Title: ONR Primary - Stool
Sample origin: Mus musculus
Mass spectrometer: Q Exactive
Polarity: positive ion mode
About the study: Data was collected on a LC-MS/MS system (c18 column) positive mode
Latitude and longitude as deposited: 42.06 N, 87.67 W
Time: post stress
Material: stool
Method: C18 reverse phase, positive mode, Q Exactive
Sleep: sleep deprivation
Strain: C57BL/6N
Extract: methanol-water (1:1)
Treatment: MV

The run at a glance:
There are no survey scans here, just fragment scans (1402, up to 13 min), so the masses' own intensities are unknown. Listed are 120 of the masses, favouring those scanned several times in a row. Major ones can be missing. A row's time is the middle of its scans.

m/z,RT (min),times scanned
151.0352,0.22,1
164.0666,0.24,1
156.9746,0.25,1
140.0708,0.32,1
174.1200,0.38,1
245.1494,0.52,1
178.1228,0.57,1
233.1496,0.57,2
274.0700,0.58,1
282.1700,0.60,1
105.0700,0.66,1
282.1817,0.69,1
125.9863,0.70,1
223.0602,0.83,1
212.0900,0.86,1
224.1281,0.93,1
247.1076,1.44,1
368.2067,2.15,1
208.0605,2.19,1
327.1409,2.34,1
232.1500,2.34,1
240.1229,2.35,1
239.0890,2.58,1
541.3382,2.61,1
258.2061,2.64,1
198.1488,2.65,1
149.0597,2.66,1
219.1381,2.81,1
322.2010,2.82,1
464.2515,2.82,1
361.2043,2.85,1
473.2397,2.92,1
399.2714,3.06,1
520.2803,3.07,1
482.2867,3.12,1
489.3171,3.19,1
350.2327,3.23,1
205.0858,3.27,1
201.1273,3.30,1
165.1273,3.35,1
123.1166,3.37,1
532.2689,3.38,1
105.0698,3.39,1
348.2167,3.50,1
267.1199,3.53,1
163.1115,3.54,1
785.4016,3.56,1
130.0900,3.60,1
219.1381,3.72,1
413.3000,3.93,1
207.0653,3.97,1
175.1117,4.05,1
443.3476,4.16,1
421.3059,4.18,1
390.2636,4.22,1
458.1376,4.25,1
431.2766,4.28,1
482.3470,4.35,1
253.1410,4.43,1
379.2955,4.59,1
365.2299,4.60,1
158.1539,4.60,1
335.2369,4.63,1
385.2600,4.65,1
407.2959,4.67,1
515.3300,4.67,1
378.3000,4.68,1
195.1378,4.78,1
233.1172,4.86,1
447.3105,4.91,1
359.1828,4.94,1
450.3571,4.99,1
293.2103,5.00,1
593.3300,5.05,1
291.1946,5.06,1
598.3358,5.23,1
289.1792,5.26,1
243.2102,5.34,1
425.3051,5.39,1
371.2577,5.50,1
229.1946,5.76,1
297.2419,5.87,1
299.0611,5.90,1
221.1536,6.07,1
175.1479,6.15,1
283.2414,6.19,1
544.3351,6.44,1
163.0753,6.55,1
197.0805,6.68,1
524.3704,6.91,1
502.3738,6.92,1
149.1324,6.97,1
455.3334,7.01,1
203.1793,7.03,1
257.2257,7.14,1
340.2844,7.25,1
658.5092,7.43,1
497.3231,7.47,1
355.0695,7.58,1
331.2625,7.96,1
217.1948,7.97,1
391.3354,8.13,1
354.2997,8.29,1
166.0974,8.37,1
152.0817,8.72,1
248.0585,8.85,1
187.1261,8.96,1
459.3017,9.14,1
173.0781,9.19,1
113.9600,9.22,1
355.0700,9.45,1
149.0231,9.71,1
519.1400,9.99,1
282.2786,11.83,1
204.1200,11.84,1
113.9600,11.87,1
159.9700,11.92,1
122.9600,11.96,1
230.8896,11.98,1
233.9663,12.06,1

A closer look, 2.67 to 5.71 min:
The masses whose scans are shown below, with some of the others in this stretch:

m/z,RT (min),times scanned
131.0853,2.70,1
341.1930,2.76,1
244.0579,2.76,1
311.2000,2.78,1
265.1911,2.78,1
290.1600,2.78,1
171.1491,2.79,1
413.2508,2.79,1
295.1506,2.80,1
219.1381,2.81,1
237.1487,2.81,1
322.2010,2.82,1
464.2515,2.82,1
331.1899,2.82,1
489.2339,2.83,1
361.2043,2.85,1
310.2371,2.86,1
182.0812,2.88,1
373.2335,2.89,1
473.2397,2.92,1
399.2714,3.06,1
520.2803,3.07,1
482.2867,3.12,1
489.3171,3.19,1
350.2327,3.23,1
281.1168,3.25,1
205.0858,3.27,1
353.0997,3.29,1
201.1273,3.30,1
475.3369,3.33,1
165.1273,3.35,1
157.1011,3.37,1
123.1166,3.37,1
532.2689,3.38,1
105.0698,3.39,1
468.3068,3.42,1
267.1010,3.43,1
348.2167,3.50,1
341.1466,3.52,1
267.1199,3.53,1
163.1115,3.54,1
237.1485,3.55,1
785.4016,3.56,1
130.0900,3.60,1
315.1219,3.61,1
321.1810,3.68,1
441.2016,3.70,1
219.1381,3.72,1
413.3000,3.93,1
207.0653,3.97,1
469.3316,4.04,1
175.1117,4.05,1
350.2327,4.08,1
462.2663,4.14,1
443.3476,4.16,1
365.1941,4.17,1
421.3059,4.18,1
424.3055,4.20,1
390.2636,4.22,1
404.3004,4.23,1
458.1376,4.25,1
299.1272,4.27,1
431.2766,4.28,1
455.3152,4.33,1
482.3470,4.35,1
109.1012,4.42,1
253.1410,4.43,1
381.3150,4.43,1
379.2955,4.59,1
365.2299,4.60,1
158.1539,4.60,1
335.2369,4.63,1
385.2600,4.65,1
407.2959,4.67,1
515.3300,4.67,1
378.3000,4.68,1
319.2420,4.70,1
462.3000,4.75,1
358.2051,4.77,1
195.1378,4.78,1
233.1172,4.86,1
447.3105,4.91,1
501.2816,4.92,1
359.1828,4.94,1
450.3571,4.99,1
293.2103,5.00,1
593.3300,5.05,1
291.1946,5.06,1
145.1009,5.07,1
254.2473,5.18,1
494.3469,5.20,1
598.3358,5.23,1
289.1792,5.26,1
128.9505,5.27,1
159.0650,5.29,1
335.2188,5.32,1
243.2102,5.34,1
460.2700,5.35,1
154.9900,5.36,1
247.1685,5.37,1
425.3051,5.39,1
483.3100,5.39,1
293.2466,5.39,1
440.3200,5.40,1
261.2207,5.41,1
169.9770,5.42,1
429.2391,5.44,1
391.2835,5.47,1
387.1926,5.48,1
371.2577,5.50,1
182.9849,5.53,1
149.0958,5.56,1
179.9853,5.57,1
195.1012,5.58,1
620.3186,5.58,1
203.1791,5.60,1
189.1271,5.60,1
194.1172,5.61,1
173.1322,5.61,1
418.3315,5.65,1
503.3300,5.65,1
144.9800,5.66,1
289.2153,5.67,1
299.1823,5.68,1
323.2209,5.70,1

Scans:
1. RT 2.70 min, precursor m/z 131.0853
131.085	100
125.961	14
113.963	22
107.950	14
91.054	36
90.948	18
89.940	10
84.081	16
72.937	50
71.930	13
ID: Small ions: 91.054 C7H7+. Often a marker: 91.054 (benzyl or tropylium); isomers are possible. No formula scored well. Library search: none.

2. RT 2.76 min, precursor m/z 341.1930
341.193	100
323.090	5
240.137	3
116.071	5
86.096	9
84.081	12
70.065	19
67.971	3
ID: Small ions: 116.071 C5H10NO2+, 86.096 C5H12N+, 84.081 C5H10N+, 70.065 C4H8N+. Often a marker: 86.096 (leucine or isoleucine immonium), 84.081 (lysine or pipecolate immonium), 70.065 (proline immonium); isomers are possible. No formula scored well. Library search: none.

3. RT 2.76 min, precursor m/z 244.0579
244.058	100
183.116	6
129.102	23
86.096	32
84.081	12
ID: Ion formula probably C11H11NNaO4+. This ion alone may not settle the call.

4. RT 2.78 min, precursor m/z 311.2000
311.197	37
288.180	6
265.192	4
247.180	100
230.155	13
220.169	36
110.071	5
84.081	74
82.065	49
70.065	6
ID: Small ions: 84.081 C5H10N+, 82.065 C5H8N+, 70.065 C4H8N+. Often a marker: 84.081 (lysine or pipecolate immonium); isomers are possible. No formula scored well. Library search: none.

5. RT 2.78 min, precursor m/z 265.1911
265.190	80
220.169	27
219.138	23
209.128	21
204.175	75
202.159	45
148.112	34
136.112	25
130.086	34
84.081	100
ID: Ion formula probably C15H25N2O2+. Confidence 0.79. Likely class: Carboxylic acids and derivatives.
Assigned peaks:
  84.081 C5H10N+
  130.086 C6H12NO2+
  136.112 C9H14N+
  148.112 C10H14N+
  202.159 C14H20N+ (CH5NO2 lost)
  204.175 C14H22N+ (CH3NO2 lost)
  209.128 C11H17N2O2+ (C4H8 lost)
  219.138 C14H19O2+ (CH6N2 lost)
  220.169 C14H22NO+ (CH3NO lost)
  265.190 C15H25N2O2+ (precursor)

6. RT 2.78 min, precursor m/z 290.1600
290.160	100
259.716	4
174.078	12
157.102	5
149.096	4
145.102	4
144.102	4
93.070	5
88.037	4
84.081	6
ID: Ion formula probably C14H20N5O2+. This scan alone may not settle the call. Confidence 0.77.
Assigned peaks:
  84.081 C5H10N+
  93.070 C7H9+
  144.102 C7H14NO2+
  149.096 C10H13O+
  174.078 C8H8N5+
  290.160 C14H20N5O2+ (precursor)

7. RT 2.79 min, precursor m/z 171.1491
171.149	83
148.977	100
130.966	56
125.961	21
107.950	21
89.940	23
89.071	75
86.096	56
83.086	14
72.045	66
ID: Ion formula probably C9H19N2O+.

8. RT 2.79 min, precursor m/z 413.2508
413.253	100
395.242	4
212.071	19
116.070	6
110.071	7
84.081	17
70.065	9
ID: Small ions: 116.070 C5H10NO2+, 110.071 C5H8N3+, 84.081 C5H10N+, 70.065 C4H8N+. Often a marker: 110.071 (histidine immonium), 84.081 (lysine or pipecolate immonium), 70.065 (proline immonium); isomers are possible. No formula scored well. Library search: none.

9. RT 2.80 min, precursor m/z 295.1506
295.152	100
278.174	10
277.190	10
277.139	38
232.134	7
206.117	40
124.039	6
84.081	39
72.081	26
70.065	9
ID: Small ions: 84.081 C5H10N+, 72.081 C4H10N+, 70.065 C4H8N+. Often a marker: 84.081 (lysine or pipecolate immonium), 70.065 (proline immonium); isomers are possible. No formula scored well. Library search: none.

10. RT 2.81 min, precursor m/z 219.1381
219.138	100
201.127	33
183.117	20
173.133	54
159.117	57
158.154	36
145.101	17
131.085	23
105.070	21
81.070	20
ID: Mass differences fit H2O to 201.127, 2 H2O to 183.117, CH2O2 to 173.133, C2H4O2 to 159.117. Small ions: 173.133 C13H17+, 159.117 C12H15+, 158.154 C9H20NO+, 145.101 C11H13+, 131.085 C10H11+, 105.070 C8H9+, 81.070 C6H9+. No formula scored well. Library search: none.

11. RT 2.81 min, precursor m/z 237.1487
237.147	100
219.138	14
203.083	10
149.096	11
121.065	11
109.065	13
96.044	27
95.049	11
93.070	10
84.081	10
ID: Mass differences fit H2O to 219.138. Small ions: 149.096 C10H13O+, 121.065 C8H9O+, 109.065 C7H9O+, 93.070 C7H9+, 84.081 C5H10N+. Often a marker: 84.081 (lysine or pipecolate immonium); isomers are possible. No formula scored well. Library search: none.

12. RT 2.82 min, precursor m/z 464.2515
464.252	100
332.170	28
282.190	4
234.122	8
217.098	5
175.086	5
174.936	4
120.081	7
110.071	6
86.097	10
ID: Ion C22H34N5O6+, likely [M+H]+ of C22H33N5O6; structure open. This scan alone may not settle the call. Confidence 0.83.
Ranked candidates for C22H33N5O6 [M+H]+:
  10% CC(C)CC(NC(=O)C(Cc1ccccc1)NC(=O)C(N)CC(N)=O)C(=O)NC(C)C(=O)O (in silico)
  5% CCC(C)C(NC(=O)C(Cc1ccccc1)NC(=O)C(N)CC(N)=O)C(=O)NC(C)C(=O)O (in silico)
  85% not listed
Assigned peaks:
  86.097 C5H12N+
  110.071 C5H8N3+
  120.081 C8H10N+
  175.086 C10H11N2O+
  217.098 C12H13N2O2+
  332.170 C16H22N5O3+
  464.252 C22H34N5O6+ (precursor)

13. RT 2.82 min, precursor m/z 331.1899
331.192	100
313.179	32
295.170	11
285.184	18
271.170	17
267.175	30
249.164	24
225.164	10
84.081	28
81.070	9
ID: Mass differences fit H2O to 313.179, 2 H2O to 295.170, CH2O2 to 285.184, CH2O2 + H2O to 267.175. Small ions: 84.081 C5H10N+, 81.070 C6H9+. Often a marker: 84.081 (lysine or pipecolate immonium); isomers are possible. No formula scored well. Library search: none.

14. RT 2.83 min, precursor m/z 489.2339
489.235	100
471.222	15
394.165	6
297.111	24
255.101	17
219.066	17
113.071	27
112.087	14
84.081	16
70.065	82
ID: Mass differences fit H2O to 471.222. Small ions: 113.071 C5H9N2O+, 112.087 C5H10N3+, 84.081 C5H10N+, 70.065 C4H8N+. Often a marker: 84.081 (lysine or pipecolate immonium), 70.065 (proline immonium); isomers are possible. Formula candidates: C24H33N4O7+ 0.37. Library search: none.

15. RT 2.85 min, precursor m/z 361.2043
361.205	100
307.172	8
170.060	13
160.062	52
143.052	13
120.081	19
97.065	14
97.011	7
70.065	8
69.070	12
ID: Mass differences fit 3 H2O to 307.172. Small ions: 120.081 C8H10N+, 97.065 C6H9O+, 70.065 C4H8N+, 69.070 C5H9+. Often a marker: 120.081 (phenylalanine immonium); isomers are possible. No formula scored well. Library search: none.

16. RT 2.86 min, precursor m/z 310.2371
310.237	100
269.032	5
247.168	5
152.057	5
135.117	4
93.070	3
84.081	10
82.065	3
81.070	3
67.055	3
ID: Ion formula probably C18H32NO3+. Confidence 0.60.
Assigned peaks:
  67.055 C5H7+
  81.070 C6H9+
  82.065 C5H8N+
  84.081 C5H10N+
  93.070 C7H9+
  135.117 C10H15+
  247.168 C16H23O2+
  310.237 C18H32NO3+ (precursor)

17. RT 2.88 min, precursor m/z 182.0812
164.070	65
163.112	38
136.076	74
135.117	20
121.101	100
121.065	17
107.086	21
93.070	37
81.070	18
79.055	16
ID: Ion C9H12NO3+, likely [M+H]+ of C9H11NO3; structure open. Confidence 0.90.
Assigned peaks:
  79.055 C6H7+
  81.070 C6H9+
  93.070 C7H9+ (C2H3NO3 lost)
  107.086 C8H11+ (CHNO3 lost)
  121.065 C8H9O+ (CH3NO2 lost)
  136.076 C8H10NO+ (CH2O2 lost)
  164.070 C9H10NO2+ (H2O lost)

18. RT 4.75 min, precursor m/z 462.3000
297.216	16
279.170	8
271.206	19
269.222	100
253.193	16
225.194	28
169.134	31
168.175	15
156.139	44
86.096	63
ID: Small ions: 169.134 C9H17N2O+, 168.175 C11H22N+, 156.139 C9H18NO+, 86.096 C5H12N+. Often a marker: 86.096 (leucine or isoleucine immonium); isomers are possible. No formula scored well. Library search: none.

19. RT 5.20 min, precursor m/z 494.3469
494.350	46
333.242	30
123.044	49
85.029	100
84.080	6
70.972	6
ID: Ion formula probably C28H48NO6+. Confidence 0.78.
Assigned peaks:
  84.080 C5H10N+
  85.029 C4H5O2+
  123.044 C7H7O2+
  333.242 C21H33O3+
  494.350 C28H48NO6+ (precursor)

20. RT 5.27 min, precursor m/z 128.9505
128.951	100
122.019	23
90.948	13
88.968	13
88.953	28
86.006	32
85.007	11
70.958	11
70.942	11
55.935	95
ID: Likely inorganic or metal-containing ion. Confidence 0.80.

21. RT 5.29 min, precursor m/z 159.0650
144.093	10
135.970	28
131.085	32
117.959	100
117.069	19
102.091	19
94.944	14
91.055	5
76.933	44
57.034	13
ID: Likely inorganic or metal-containing ion. This scan alone may not settle the call. Confidence 0.78.

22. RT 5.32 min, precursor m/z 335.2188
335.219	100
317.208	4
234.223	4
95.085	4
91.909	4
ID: Ion formula probably C18H32NaO4+. Confidence 0.88.
Ranked candidates for C18H32O4 [M+Na]+:
  10% CCCCCC1OC1CC1OC1CCCCCCCC(=O)O
  90% not listed
Assigned peaks:
  95.085 C7H11+
  317.208 C18H30NaO3+ (H2O lost)
  335.219 C18H32NaO4+ (precursor)

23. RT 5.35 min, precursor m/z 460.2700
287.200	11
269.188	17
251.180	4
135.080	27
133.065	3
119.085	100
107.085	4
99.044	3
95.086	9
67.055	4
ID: Ion formula probably C27H34N5O2+. This scan alone may not settle the call. Confidence 0.86.
Assigned peaks:
  67.055 C5H7+
  95.086 C7H11+
  107.085 C8H11+
  119.085 C9H11+
  135.080 C9H11O+
  251.180 C19H23+
  269.188 C17H23N3+•
  287.200 C19H27O2+

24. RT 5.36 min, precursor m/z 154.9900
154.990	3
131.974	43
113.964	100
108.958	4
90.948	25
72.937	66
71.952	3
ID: Likely inorganic or metal-containing ion. Confidence 0.80.

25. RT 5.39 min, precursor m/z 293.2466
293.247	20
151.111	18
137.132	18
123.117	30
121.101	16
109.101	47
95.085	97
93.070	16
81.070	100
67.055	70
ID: A weak lead: FA 18:3 methyl ester, C19H32O2, [M+H]+. Confidence 0.84.
Assigned peaks:
  67.055 C5H7+
  81.070 C6H9+
  93.070 C7H9+
  95.085 C7H11+
  109.101 C8H13+
  121.101 C9H13+
  123.117 C9H15+
  137.132 C10H17+
  151.111 C10H15O+
  293.247 C19H33O2+ (precursor)

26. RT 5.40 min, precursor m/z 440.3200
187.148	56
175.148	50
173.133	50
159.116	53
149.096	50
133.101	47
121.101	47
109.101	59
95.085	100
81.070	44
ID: Small ions: 173.133 C13H17+, 159.116 C12H15+, 149.096 C10H13O+, 133.101 C10H13+, 121.101 C9H13+, 109.101 C8H13+, 95.085 C7H11+, 81.070 C6H9+. Formula candidates: C25H46NO3S+ 0.29; C21H46NO8+ 0.19. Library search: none.

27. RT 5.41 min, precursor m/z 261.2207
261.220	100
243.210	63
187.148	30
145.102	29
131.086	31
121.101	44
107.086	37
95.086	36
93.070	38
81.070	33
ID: A weak lead: FA 18:3, C18H30O2, [M+H-H2O]+. Confidence 0.53.
Assigned peaks:
  81.070 C6H9+
  93.070 C7H9+
  95.086 C7H11+
  107.086 C8H11+
  121.101 C9H13+
  131.086 C10H11+
  145.102 C11H13+
  187.148 C14H19+ (C4H10O lost)
  243.210 C18H27+ (H2O lost)
  261.220 C18H29O+ (precursor)

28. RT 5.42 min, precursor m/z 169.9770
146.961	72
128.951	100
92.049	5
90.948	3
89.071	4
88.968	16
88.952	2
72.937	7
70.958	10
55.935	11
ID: Likely inorganic or metal-containing ion. Confidence 0.80.

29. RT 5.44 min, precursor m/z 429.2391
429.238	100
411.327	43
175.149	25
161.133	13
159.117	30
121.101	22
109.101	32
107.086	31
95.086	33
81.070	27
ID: Small ions: 161.133 C12H17+, 159.117 C12H15+, 121.101 C9H13+, 109.101 C8H13+, 107.086 C8H11+, 95.086 C7H11+, 81.070 C6H9+. No formula scored well. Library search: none.

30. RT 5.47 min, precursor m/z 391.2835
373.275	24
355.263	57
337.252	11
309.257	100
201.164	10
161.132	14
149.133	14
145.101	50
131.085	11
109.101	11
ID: Formula C24H38O4, ion [M+H]+. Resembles 12-Ketolithocholic acid (CC(CCC(=O)O)C1CCC2C3CCC4CC(O)CCC4(C)C3CC(=O)C12C) but not peak for peak; possibly an isomer.
Assigned peaks:
  109.101 C8H13+
  131.085 C10H11+
  145.101 C11H13+
  149.133 C11H17+
  161.132 C12H17+
  201.164 C15H21+
  309.257 C23H33+
  337.252 C24H33O+ (3 H2O lost)
  355.263 C24H35O2+ (2 H2O lost)
  373.275 C24H37O3+ (H2O lost)

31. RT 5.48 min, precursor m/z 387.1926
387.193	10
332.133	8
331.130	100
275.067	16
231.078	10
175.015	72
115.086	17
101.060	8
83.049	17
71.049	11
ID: Ion formula probably C21H27N2O5+. Confidence 0.75.
Assigned peaks:
  71.049 C4H7O+
  83.049 C5H7O+
  101.060 C5H9O2+
  115.086 C5H11N2O+
  275.067 C13H11N2O5+
  331.130 C17H19N2O5+ (C4H8 lost)
  387.193 C21H27N2O5+ (precursor)

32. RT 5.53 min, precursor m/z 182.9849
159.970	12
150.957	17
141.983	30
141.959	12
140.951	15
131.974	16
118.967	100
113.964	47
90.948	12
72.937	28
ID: Likely inorganic or metal-containing ion. Confidence 0.80.

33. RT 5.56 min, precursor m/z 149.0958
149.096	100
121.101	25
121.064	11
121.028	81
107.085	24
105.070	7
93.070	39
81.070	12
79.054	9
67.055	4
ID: Ion formula C10H13O+; adduct and structure open. Confidence 1.00.
Ranked candidates for C10H14O2 [M+H-H2O]+:
  28% Perillic acid, C=C(C)C1CC=C(C(=O)O)CC1
  72% not listed
Assigned peaks:
  67.055 C5H7+ (C5H6O lost)
  79.054 C6H7+ (C4H6O lost)
  81.070 C6H9+ (C4H4O lost)
  93.070 C7H9+ (C3H4O lost)
  105.070 C8H9+ (C2H4O lost)
  107.085 C8H11+ (C2H2O lost)
  121.064 C8H9O+ (C2H4 lost)
  121.101 C9H13+ (CO lost)
  149.096 C10H13O+ (precursor)

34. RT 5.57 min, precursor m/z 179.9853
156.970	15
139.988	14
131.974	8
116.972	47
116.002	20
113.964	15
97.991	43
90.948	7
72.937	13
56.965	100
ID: Likely inorganic or metal-containing ion. Confidence 0.80.

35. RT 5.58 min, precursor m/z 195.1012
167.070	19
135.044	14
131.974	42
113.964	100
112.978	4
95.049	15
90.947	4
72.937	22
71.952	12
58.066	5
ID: Ion C11H15O3+, likely [M+H]+ of C11H14O3; structure open. Some main peaks are unassigned, so the spectrum may be mixed.

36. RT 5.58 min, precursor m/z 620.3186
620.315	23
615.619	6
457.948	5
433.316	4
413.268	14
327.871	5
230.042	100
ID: Ion formula probably C29H51NO11P+. This ion alone may not settle the call. Confidence 0.79.
Assigned peaks:
  230.042 C5H13NO7P+
  413.268 C26H37O4+
  433.316 C23H45O7+
  620.315 C29H51NO11P+ (precursor)

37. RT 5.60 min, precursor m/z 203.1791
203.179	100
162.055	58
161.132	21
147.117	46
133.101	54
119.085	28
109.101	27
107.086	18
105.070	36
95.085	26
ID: Ion formula C15H23+; adduct and structure open. Confidence 1.00.
Assigned peaks:
  95.085 C7H11+
  105.070 C8H9+ (C7H14 lost)
  107.086 C8H11+ (C7H12 lost)
  109.101 C8H13+ (C7H10 lost)
  119.085 C9H11+ (C6H12 lost)
  133.101 C10H13+ (C5H10 lost)
  147.117 C11H15+ (C4H8 lost)
  161.132 C12H17+ (C3H6 lost)
  203.179 C15H23+ (precursor)

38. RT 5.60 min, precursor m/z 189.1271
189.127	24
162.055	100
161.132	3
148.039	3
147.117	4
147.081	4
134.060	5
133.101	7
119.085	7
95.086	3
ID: Ion formula C13H17O+; adduct and structure open. Some main peaks are unassigned, so the spectrum may be mixed.

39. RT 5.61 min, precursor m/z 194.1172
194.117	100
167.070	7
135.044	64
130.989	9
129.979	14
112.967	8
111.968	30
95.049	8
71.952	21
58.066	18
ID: Ion C11H16NO2+, likely [M]+ of C11H16NO2; structure open.

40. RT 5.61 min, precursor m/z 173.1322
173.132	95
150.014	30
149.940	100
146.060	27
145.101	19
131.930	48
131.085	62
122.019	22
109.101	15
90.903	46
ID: Ion formula probably C13H17+. Some main peaks are unassigned, so the spectrum may be mixed.

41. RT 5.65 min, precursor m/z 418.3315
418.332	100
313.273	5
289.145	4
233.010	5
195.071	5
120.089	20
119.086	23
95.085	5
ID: Ion formula probably C26H44NO3+.

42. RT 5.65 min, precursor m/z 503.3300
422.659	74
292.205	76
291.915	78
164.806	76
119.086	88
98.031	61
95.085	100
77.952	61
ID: Ion formula probably C29H47N2O3S+.

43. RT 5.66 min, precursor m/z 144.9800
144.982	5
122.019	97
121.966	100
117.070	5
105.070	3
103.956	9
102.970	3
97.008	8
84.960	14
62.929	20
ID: Likely inorganic or metal-containing ion. Confidence 0.80.

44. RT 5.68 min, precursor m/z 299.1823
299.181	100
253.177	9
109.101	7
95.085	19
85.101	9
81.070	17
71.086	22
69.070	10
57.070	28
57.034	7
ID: Ion formula probably C14H28NaO5+. This ion alone may not settle the call. Confidence 0.89.
Assigned peaks:
  57.034 C3H5O+
  57.070 C4H9+
  69.070 C5H9+
  71.086 C5H11+
  81.070 C6H9+
  85.101 C6H13+
  95.085 C7H11+
  109.101 C8H13+
  253.177 C13H26NaO3+ (CH2O2 lost)
  299.181 C14H28NaO5+ (precursor)

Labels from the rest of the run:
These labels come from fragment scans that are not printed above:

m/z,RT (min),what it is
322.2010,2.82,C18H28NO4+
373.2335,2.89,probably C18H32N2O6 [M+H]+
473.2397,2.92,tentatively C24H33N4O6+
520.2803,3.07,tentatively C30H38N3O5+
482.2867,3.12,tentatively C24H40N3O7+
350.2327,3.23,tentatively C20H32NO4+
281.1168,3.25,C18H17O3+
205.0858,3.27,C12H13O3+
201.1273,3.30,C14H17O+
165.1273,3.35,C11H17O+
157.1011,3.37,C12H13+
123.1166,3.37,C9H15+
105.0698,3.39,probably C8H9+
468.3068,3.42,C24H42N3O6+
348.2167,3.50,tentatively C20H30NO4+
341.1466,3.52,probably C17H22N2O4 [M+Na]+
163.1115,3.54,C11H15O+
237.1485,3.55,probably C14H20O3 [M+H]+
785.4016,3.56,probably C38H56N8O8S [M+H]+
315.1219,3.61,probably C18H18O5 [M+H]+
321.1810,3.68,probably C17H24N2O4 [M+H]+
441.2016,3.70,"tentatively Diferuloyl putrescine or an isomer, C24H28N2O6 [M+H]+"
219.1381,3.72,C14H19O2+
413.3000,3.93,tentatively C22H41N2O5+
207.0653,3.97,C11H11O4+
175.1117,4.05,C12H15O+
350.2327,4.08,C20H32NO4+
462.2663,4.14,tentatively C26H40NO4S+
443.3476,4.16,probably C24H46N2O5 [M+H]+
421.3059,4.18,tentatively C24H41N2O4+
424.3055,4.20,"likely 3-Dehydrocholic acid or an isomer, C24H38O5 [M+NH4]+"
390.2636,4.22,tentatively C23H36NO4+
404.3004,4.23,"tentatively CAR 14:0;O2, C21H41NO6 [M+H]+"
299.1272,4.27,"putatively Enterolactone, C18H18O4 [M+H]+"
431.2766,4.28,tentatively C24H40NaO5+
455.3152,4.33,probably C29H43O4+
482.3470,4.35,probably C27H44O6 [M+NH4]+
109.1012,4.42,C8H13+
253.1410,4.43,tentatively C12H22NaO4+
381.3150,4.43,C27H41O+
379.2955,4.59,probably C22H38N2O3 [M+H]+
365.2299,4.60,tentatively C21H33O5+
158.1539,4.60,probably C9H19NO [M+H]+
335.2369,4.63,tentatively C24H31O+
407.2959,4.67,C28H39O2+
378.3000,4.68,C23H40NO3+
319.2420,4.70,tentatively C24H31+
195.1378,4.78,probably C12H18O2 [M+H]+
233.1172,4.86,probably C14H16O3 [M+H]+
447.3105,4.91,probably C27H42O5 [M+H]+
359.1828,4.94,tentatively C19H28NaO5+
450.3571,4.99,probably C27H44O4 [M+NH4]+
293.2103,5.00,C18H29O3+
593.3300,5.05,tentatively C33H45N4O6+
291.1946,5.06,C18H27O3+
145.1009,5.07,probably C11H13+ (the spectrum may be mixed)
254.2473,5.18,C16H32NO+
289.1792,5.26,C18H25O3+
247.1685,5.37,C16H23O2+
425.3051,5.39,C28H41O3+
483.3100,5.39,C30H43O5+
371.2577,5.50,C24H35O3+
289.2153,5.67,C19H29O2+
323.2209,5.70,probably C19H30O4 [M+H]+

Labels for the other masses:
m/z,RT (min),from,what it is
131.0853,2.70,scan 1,unknown
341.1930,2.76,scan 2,unknown
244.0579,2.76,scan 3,tentatively C11H11NNaO4+
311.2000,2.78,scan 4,unknown
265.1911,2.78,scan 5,tentatively C15H25N2O2+
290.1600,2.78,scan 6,tentatively C14H20N5O2+
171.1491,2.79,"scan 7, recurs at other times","tentatively C9H19N2O+ (perhaps background, or a peak's tail)"
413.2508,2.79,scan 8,unknown
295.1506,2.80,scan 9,unknown
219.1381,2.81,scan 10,unknown
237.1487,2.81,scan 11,unknown
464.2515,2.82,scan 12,probably C22H33N5O6 [M+H]+
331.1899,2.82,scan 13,unknown
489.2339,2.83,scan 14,unknown
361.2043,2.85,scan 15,unknown
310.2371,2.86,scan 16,tentatively C18H32NO3+
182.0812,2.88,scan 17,probably C9H11NO3 [M+H]+
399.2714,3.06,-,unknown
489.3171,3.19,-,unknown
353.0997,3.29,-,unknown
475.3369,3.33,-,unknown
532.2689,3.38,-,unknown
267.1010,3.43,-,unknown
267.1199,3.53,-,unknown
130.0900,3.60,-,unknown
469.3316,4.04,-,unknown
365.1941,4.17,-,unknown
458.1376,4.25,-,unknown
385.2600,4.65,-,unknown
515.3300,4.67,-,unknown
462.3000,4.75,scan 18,unknown
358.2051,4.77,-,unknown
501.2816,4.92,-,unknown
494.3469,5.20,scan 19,tentatively C28H48NO6+
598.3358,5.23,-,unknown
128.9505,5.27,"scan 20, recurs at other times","probably an inorganic or metal-containing ion (perhaps background, or a peak's tail)"
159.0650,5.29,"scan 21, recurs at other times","probably an inorganic or metal-containing ion (perhaps background, or a peak's tail)"
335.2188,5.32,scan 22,tentatively C18H32NaO4+
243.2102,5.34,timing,probably [M+H-2H2O]+ of the molecule that gives 261.2207 (tentatively FA 18:3)
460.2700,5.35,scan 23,tentatively C27H34N5O2+
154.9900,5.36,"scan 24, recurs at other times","probably an inorganic or metal-containing ion (perhaps background, or a peak's tail)"
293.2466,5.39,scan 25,"tentatively FA 18:3 methyl ester, C19H32O2 [M+H]+"
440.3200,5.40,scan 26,unknown
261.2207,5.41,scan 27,"tentatively FA 18:3, C18H30O2 [M+H-H2O]+"
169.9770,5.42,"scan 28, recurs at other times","probably an inorganic or metal-containing ion (perhaps background, or a peak's tail)"
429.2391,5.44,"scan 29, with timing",probably [M+K]+ of the molecule that gives 391.2835 (tentatively 12-Ketolithocholic acid or an isomer)
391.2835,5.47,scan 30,"tentatively 12-Ketolithocholic acid or an isomer, C24H38O4 [M+H]+"
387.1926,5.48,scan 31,tentatively C21H27N2O5+
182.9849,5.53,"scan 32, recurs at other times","probably an inorganic or metal-containing ion (perhaps background, or a peak's tail)"
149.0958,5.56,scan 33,C10H13O+
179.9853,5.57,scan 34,probably an inorganic or metal-containing ion
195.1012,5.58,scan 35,probably C11H14O3 [M+H]+ (the spectrum may be mixed)
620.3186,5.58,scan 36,tentatively C29H51NO11P+
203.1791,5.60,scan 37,C15H23+
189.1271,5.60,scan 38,probably C13H17O+ (the spectrum may be mixed)
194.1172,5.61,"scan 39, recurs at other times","probably C11H16NO2 [M]+ (perhaps background, or a peak's tail)"
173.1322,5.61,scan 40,tentatively C13H17+ (the spectrum may be mixed)
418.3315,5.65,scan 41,tentatively C26H44NO3+
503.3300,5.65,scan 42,tentatively C29H47N2O3S+
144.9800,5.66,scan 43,probably an inorganic or metal-containing ion
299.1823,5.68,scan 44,tentatively C14H28NaO5+

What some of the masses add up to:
- At 5.41 min, 2 masses probably come from one molecule, tentatively FA 18:3 (C18H30O2): 261.2207 [M+H-H2O]+ and 243.2102 [M+H-2H2O]+.
- At 5.47 min, 2 masses probably come from one molecule, tentatively 12-Ketolithocholic acid or an isomer (C24H38O4): 391.2835 [M+H]+ and 429.2391 [M+K]+.